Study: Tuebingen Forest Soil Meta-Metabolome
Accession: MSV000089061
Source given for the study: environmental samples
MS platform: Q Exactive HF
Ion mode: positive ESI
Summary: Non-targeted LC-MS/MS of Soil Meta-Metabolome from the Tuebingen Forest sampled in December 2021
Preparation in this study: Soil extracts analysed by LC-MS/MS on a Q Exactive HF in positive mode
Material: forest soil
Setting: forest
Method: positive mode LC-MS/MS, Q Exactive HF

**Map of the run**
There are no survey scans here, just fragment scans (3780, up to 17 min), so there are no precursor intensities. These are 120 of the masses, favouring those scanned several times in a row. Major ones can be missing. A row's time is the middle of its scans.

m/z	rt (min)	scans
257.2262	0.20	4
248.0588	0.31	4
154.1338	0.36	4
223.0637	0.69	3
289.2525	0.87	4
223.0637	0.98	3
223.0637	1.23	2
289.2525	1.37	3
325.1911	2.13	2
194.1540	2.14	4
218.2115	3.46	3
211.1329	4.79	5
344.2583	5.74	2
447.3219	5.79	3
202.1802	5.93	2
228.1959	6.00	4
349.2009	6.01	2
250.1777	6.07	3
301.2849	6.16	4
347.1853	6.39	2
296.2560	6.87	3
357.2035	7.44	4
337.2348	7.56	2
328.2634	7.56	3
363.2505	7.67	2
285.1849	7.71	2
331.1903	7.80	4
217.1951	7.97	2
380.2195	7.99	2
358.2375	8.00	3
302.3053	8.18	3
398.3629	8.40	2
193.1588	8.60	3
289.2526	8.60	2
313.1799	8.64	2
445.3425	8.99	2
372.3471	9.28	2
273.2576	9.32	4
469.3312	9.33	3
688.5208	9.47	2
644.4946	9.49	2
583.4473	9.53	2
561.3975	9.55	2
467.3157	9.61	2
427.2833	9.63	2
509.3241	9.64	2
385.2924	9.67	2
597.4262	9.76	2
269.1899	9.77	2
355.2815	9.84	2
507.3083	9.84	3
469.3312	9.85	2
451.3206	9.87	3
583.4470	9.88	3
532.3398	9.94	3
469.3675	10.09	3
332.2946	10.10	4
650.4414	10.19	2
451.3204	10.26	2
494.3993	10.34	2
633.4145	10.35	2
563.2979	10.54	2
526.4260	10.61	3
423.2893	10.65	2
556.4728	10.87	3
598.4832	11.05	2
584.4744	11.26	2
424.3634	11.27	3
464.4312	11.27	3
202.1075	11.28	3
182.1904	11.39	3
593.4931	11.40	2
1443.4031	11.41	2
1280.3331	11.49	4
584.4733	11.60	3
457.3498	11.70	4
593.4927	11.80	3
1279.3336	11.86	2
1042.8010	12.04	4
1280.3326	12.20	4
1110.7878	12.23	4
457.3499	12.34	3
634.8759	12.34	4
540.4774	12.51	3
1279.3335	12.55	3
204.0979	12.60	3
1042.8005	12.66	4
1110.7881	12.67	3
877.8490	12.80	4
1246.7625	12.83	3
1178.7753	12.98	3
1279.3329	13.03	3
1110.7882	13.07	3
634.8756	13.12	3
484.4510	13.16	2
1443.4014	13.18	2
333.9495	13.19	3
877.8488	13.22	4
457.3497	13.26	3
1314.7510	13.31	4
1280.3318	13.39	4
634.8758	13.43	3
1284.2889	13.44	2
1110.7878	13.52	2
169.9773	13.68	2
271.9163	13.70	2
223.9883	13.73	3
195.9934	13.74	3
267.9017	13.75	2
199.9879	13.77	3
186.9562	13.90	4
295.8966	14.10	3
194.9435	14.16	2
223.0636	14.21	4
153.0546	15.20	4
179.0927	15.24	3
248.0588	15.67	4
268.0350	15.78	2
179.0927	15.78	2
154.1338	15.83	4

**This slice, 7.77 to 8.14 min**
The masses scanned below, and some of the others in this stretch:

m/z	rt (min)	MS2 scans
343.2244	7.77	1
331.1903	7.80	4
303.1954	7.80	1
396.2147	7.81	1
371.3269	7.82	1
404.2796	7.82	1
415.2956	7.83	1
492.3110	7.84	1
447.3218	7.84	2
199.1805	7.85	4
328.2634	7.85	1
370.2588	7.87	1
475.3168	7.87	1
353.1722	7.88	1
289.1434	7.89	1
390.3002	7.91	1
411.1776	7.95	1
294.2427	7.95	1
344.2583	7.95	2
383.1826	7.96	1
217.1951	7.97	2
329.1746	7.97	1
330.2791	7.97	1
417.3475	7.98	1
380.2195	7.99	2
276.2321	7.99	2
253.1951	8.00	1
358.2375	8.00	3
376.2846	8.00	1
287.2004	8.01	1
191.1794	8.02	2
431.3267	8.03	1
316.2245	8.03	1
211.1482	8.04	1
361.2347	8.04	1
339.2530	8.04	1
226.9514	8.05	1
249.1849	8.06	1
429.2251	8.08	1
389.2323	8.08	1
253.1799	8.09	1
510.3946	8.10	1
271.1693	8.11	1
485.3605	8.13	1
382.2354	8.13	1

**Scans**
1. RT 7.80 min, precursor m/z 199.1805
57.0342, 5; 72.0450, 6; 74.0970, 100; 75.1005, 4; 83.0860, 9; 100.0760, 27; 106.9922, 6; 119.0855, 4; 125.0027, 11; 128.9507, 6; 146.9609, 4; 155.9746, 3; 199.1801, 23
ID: Ion C11H23N2O+, likely [M+H]+ of C11H22N2O; structure open. Estimated probability 0.96. Class: Organic carbonic acids and derivatives.
Peaks: 199.1801 C11H23N2O+ (precursor); 100.0760 C5H10NO+; 83.0860 C6H11+; 74.0970 C4H12N+; 72.0450 C3H6NO+; 57.0342 C3H5O+
Structure candidates for C11H22N2O [M+H]+, most likely first: 45% 3-cyclohexyl-1,1-diethylurea, CCN(CC)C(=O)NC1CCCCC1; 55% not listed

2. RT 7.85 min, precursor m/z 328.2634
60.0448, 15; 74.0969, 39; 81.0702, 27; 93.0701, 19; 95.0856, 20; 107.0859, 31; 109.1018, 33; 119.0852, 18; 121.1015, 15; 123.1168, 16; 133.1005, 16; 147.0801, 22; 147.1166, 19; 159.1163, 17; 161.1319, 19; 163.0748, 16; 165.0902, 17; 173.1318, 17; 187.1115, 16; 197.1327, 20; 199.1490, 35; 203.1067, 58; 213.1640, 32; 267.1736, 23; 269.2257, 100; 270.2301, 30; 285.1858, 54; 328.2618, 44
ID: Ion formula C22H34NO+; adduct and structure open. This ion alone may not settle the call. Estimated probability 0.96.
Peaks: 328.2618 C22H34NO+ (precursor); 269.2257 C20H29+; 213.1640 C16H21+; 199.1490 C15H19+; 197.1327 C15H17+; 187.1115 C13H15O+; 173.1318 C13H17+; 161.1319 C12H17+; 159.1163 C12H15+; 147.1166 C11H15+; 147.0801 C10H11O+; 123.1168 C9H15+; 119.0852 C9H11+; 109.1018 C8H13+; 107.0859 C8H11+; 95.0856 C7H11+; 93.0701 C7H9+; 81.0702 C6H9+; 74.0969 C4H12N+; 60.0448 C2H6NO+

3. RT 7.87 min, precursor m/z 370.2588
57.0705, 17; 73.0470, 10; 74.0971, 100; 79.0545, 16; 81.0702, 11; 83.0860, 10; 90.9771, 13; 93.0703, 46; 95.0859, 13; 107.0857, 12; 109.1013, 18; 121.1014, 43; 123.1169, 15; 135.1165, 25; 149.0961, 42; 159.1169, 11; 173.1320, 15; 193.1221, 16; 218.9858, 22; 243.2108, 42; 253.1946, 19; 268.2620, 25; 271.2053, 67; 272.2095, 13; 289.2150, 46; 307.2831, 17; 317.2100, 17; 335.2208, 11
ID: Ion formula C20H36NO5+; adduct and structure open. Estimated probability 1.00.
Peaks: 271.2053 C19H27O+; 253.1946 C19H25+; 243.2108 C18H27+; 193.1221 C12H17O2+; 173.1320 C13H17+; 159.1169 C12H15+; 149.0961 C10H13O+; 135.1165 C10H15+; 123.1169 C9H15+; 109.1013 C8H13+; 107.0857 C8H11+; 95.0859 C7H11+; 93.0703 C7H9+; 83.0860 C6H11+; 81.0702 C6H9+; 79.0545 C6H7+; 57.0705 C4H9+

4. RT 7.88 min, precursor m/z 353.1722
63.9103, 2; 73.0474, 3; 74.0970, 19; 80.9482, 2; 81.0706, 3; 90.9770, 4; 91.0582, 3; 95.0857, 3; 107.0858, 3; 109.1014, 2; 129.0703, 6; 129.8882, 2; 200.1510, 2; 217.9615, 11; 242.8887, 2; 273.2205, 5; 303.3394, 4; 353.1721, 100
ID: Low-mass fragments fit 129.0703 C10H9+, 109.1014 C8H13+, 107.0858 C8H11+, 95.0857 C7H11+.

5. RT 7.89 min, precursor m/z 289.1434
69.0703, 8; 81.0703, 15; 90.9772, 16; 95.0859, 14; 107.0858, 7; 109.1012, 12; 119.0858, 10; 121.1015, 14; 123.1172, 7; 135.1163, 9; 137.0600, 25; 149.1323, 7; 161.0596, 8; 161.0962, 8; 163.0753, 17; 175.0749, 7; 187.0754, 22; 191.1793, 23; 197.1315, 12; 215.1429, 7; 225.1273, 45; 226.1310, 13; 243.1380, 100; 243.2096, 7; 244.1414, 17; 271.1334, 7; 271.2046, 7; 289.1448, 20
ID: Ion C17H21O4+, likely [M+H]+ of C17H20O4; structure open. Estimated probability 0.84.
Peaks: 289.1448 C17H21O4+ (precursor); 271.1334 C17H19O3+; 243.1380 C16H19O2+; 225.1273 C16H17O+; 215.1429 C15H19O+; 187.0754 C12H11O2+; 175.0749 C11H11O2+; 163.0753 C10H11O2+; 161.0962 C11H13O+; 161.0596 C10H9O2+; 149.1323 C11H17+; 137.0600 C8H9O2+; 135.1163 C10H15+; 123.1172 C9H15+; 119.0858 C9H11+; 109.1012 C8H13+; 107.0858 C8H11+; 95.0859 C7H11+; 81.0703 C6H9+; 69.0703 C5H9+
Structure candidates for C17H20O4 [M+H]+, most likely first: 44% CC1(C(=O)O)CCCC2(C)c3ccc(O)cc3C(=O)CC12; 56% not listed

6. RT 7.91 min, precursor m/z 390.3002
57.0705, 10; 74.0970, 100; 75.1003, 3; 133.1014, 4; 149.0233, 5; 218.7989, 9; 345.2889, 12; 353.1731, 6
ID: Ion formula C24H40NO3+; adduct and structure open. Estimated probability 0.99.
Peaks: 149.0233 C8H5O3+; 74.0970 C4H12N+; 57.0705 C4H9+

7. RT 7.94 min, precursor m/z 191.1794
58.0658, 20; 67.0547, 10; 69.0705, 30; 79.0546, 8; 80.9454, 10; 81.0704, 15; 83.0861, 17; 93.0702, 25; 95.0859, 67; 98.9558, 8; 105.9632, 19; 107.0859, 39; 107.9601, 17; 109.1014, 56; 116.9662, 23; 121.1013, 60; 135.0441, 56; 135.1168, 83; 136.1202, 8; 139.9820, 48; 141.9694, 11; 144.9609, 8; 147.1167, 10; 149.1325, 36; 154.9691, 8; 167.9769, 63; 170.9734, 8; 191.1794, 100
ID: Ion formula C14H23+; adduct and structure open. Estimated probability 1.00.
Peaks: 191.1794 C14H23+ (precursor); 149.1325 C11H17+; 147.1167 C11H15+; 135.1168 C10H15+; 109.1014 C8H13+; 107.0859 C8H11+; 95.0859 C7H11+; 93.0702 C7H9+; 83.0861 C6H11+; 81.0704 C6H9+; 79.0546 C6H7+; 69.0705 C5H9+; 67.0547 C5H7+

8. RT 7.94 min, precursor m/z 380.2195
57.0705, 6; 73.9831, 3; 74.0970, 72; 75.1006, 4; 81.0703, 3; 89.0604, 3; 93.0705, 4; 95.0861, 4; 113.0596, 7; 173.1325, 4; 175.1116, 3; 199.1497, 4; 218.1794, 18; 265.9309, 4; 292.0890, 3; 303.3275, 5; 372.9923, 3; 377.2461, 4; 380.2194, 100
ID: Ion C22H31NNaO3+, likely [M+Na]+ of C22H31NO3; structure open. Estimated probability 0.82. Class: Prenol lipids. This ion alone may not settle the call.
Peaks: 380.2194 C22H31NNaO3+ (precursor); 175.1116 C12H15O+; 173.1325 C13H17+; 113.0596 C6H9O2+; 95.0861 C7H11+; 93.0705 C7H9+; 81.0703 C6H9+; 74.0970 C4H12N+; 57.0705 C4H9+

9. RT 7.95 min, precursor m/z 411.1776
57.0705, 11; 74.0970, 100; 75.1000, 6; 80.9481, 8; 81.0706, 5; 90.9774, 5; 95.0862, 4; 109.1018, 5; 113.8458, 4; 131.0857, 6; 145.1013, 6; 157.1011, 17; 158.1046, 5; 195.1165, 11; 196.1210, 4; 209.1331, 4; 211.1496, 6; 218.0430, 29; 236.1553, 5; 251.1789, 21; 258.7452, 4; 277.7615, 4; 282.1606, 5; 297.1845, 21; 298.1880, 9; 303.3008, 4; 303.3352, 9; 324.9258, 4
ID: Best ion formula, uncertain: C22H28NaO6+. This scan alone may not settle the call. Much of the strong signal is not assigned to this ion.

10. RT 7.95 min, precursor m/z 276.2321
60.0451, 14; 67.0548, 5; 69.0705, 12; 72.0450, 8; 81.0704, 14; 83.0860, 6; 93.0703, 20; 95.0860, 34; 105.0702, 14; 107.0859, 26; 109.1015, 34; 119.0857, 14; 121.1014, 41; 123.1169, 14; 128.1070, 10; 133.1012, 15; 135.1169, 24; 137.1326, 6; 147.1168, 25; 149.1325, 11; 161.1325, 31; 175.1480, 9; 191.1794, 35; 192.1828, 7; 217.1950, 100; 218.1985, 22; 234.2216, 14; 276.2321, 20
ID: Best ion formula, uncertain: C18H30NO+. Estimated probability 0.82.
Peaks: 276.2321 C18H30NO+ (precursor); 234.2216 C16H28N+; 217.1950 C16H25+; 191.1794 C14H23+; 175.1480 C13H19+; 161.1325 C12H17+; 149.1325 C11H17+; 147.1168 C11H15+; 137.1326 C10H17+; 135.1169 C10H15+; 128.1070 C7H14NO+; 123.1169 C9H15+; 119.0857 C9H11+; 109.1015 C8H13+; 107.0859 C8H11+; 105.0702 C8H9+; 95.0860 C7H11+; 93.0703 C7H9+; 83.0860 C6H11+; 81.0704 C6H9+; 72.0450 C3H6NO+; 69.0705 C5H9+; 67.0548 C5H7+; 60.0451 C2H6NO+

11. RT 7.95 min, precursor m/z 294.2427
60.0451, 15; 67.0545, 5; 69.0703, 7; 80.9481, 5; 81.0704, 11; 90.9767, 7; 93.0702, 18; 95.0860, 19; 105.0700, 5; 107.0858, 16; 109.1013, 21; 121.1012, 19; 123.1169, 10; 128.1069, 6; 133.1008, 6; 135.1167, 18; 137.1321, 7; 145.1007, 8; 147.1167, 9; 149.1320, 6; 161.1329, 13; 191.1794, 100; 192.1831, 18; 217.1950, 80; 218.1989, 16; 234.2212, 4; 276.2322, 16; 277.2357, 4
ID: Best ion formula, uncertain: C18H32NO2+. Estimated probability 0.85.
Peaks: 276.2322 C18H30NO+; 234.2212 C16H28N+; 217.1950 C16H25+; 191.1794 C14H23+; 161.1329 C12H17+; 149.1320 C11H17+; 147.1167 C11H15+; 145.1007 C11H13+; 137.1321 C10H17+; 135.1167 C10H15+; 128.1069 C7H14NO+; 123.1169 C9H15+; 109.1013 C8H13+; 107.0858 C8H11+; 105.0700 C8H9+; 95.0860 C7H11+; 93.0702 C7H9+; 81.0704 C6H9+; 69.0703 C5H9+; 67.0545 C5H7+; 60.0451 C2H6NO+

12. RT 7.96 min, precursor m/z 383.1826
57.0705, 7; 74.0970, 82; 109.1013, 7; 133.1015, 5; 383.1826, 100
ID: Ion formula C21H28NaO5+; adduct and structure open. This ion alone may not settle the call.

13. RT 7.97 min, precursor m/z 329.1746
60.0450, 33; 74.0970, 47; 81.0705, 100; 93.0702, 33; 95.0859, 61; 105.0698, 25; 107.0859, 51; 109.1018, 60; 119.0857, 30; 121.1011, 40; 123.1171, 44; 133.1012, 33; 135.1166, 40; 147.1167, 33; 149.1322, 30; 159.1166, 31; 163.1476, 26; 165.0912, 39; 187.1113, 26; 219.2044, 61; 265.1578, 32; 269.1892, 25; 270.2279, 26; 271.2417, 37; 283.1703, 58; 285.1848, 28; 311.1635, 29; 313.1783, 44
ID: Ion formula C20H25O4+; adduct and structure open. Estimated probability 0.99.
Peaks: 285.1848 C19H25O2+; 283.1703 C19H23O2+; 187.1113 C13H15O+; 165.0912 C10H13O2+; 163.1476 C12H19+; 159.1166 C12H15+; 149.1322 C11H17+; 147.1167 C11H15+; 135.1166 C10H15+; 123.1171 C9H15+; 119.0857 C9H11+; 109.1018 C8H13+; 107.0859 C8H11+; 105.0698 C8H9+; 95.0859 C7H11+; 93.0702 C7H9+; 81.0705 C6H9+

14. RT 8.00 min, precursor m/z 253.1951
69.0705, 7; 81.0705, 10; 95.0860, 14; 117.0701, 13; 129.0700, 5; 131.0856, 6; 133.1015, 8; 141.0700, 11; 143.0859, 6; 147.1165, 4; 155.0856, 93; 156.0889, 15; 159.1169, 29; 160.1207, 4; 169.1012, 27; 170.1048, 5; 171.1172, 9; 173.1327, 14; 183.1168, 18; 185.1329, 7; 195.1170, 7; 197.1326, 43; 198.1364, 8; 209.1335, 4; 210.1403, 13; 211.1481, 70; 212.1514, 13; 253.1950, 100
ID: Ion formula C19H25+; adduct and structure open. Estimated probability 1.00.
Peaks: 253.1950 C19H25+ (precursor); 211.1481 C16H19+; 210.1403 C16H18+•; 209.1335 C16H17+; 197.1326 C15H17+; 195.1170 C15H15+; 185.1329 C14H17+; 183.1168 C14H15+; 173.1327 C13H17+; 171.1172 C13H15+; 169.1012 C13H13+; 159.1169 C12H15+; 155.0856 C12H11+; 143.0859 C11H11+; 141.0700 C11H9+; 131.0856 C10H11+; 129.0700 C10H9+; 117.0701 C9H9+; 95.0860 C7H11+; 81.0705 C6H9+; 69.0705 C5H9+

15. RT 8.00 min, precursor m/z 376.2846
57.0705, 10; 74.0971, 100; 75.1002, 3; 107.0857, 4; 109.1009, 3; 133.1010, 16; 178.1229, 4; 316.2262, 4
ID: Ion formula C23H38NO3+; adduct and structure open. Estimated probability 0.99.
Peaks: 107.0857 C8H11+; 74.0971 C4H12N+; 57.0705 C4H9+

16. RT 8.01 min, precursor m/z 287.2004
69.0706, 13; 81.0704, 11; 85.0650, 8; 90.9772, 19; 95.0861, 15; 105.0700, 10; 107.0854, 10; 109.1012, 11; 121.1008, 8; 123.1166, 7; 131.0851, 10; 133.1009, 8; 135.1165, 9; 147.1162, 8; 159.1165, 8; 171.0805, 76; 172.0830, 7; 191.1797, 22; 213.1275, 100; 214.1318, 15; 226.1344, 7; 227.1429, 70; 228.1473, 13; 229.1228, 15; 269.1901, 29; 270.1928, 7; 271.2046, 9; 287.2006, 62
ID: Ion formula C19H27O2+; adduct and structure open. Estimated probability 1.00.
Peaks: 287.2006 C19H27O2+ (precursor); 269.1901 C19H25O+; 229.1228 C15H17O2+; 227.1429 C16H19O+; 213.1275 C15H17O+; 191.1797 C14H23+; 171.0805 C12H11O+; 159.1165 C12H15+; 147.1162 C11H15+; 135.1165 C10H15+; 131.0851 C10H11+; 123.1166 C9H15+; 109.1012 C8H13+; 107.0854 C8H11+; 105.0700 C8H9+; 95.0861 C7H11+; 85.0650 C5H9O+; 81.0704 C6H9+; 69.0706 C5H9+

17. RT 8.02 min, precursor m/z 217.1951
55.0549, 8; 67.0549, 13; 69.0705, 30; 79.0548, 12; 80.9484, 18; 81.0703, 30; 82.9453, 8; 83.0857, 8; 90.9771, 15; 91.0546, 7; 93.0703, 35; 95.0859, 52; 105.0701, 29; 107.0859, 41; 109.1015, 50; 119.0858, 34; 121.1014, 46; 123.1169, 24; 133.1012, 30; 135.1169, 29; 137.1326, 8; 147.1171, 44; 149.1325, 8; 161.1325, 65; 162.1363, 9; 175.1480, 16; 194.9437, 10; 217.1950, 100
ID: Ion formula C16H25+; adduct and structure open. Estimated probability 1.00.
Peaks: 217.1950 C16H25+ (precursor); 175.1480 C13H19+; 161.1325 C12H17+; 149.1325 C11H17+; 147.1171 C11H15+; 137.1326 C10H17+; 135.1169 C10H15+; 123.1169 C9H15+; 119.0858 C9H11+; 109.1015 C8H13+; 107.0859 C8H11+; 105.0701 C8H9+; 95.0859 C7H11+; 93.0703 C7H9+; 91.0546 C7H7+; 83.0857 C6H11+; 81.0703 C6H9+; 79.0548 C6H7+; 69.0705 C5H9+; 67.0549 C5H7+; 55.0549 C4H7+

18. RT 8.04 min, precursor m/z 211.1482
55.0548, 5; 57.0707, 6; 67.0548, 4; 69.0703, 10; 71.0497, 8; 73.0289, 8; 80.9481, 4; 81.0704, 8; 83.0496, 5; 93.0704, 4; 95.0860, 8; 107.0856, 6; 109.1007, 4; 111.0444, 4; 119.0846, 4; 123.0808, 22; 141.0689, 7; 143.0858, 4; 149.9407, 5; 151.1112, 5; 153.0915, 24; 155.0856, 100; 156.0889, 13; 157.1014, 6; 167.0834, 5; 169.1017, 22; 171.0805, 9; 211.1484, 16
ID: Ion formula C16H19+; adduct and structure open. Possibly formed in the source. Estimated probability 0.95.
Peaks: 211.1484 C16H19+ (precursor); 169.1017 C13H13+; 157.1014 C12H13+; 155.0856 C12H11+; 109.1007 C8H13+; 107.0856 C8H11+; 95.0860 C7H11+; 93.0704 C7H9+; 81.0704 C6H9+; 69.0703 C5H9+; 67.0548 C5H7+; 57.0707 C4H9+; 55.0548 C4H7+

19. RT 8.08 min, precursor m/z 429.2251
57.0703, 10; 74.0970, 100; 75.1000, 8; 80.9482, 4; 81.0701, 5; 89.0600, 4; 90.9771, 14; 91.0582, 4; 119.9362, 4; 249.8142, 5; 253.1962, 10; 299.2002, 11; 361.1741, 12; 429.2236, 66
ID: Low-mass fragments fit 81.0701 C6H9+, 57.0703 C4H9+.

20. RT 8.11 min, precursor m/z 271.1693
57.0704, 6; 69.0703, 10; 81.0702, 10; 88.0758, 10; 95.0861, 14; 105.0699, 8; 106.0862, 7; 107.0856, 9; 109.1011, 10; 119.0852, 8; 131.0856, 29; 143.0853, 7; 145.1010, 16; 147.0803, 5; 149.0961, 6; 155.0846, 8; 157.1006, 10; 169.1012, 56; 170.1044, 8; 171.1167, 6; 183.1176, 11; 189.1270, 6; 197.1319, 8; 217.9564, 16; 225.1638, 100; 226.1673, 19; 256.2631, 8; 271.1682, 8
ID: Ion formula C18H23O2+; adduct and structure open. Estimated probability 1.00.
Peaks: 271.1682 C18H23O2+ (precursor); 225.1638 C17H21+; 197.1319 C15H17+; 189.1270 C13H17O+; 183.1176 C14H15+; 171.1167 C13H15+; 169.1012 C13H13+; 157.1006 C12H13+; 149.0961 C10H13O+; 147.0803 C10H11O+; 145.1010 C11H13+; 143.0853 C11H11+; 131.0856 C10H11+; 119.0852 C9H11+; 109.1011 C8H13+; 107.0856 C8H11+; 105.0699 C8H9+; 95.0861 C7H11+; 81.0702 C6H9+; 69.0703 C5H9+; 57.0704 C4H9+

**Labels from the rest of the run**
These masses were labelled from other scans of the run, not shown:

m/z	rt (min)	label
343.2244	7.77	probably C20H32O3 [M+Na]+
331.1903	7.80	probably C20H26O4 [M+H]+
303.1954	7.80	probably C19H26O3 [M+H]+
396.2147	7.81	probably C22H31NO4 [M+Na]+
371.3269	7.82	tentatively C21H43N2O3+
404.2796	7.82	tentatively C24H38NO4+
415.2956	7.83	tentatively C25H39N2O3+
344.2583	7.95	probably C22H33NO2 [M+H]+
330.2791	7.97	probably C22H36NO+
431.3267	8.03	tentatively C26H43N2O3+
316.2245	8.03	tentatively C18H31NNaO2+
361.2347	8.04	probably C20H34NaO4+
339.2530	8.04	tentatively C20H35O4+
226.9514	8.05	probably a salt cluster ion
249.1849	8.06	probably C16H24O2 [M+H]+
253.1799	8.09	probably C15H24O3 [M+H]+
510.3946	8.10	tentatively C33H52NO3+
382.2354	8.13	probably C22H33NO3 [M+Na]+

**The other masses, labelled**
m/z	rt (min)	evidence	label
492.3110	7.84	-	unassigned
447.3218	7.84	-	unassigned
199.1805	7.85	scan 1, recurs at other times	probably C11H22N2O [M+H]+ (perhaps background, or a peak's tail)
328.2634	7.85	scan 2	probably C22H34NO+
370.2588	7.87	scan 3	C20H36NO5+
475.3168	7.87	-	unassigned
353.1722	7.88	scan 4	unassigned
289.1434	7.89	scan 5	probably C17H20O4 [M+H]+
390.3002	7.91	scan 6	C24H40NO3+
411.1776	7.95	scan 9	tentatively C22H28NaO6+ (the spectrum may be mixed)
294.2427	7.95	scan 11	tentatively C18H32NO2+
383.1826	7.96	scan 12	probably C21H28NaO5+
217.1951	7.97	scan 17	C16H25+
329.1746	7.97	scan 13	C20H25O4+
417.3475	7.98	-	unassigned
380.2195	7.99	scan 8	probably C22H31NO3 [M+Na]+
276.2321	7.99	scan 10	tentatively C18H30NO+
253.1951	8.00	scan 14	C19H25+
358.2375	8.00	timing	probably [M+H]+ of the molecule that gives 380.2195 (C22H31NO3)
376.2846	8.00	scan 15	C23H38NO3+
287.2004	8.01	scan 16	C19H27O2+
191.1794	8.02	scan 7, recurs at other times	C14H23+ (perhaps background, or a peak's tail)
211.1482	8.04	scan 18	probably C16H19+
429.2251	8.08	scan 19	unassigned
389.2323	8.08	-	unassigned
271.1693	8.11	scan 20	C18H23O2+
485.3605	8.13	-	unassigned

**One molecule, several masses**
- At 7.99 min, 2 masses probably come from one molecule, C22H31NO3: 380.2195 [M+Na]+ and 358.2375 [M+H]+.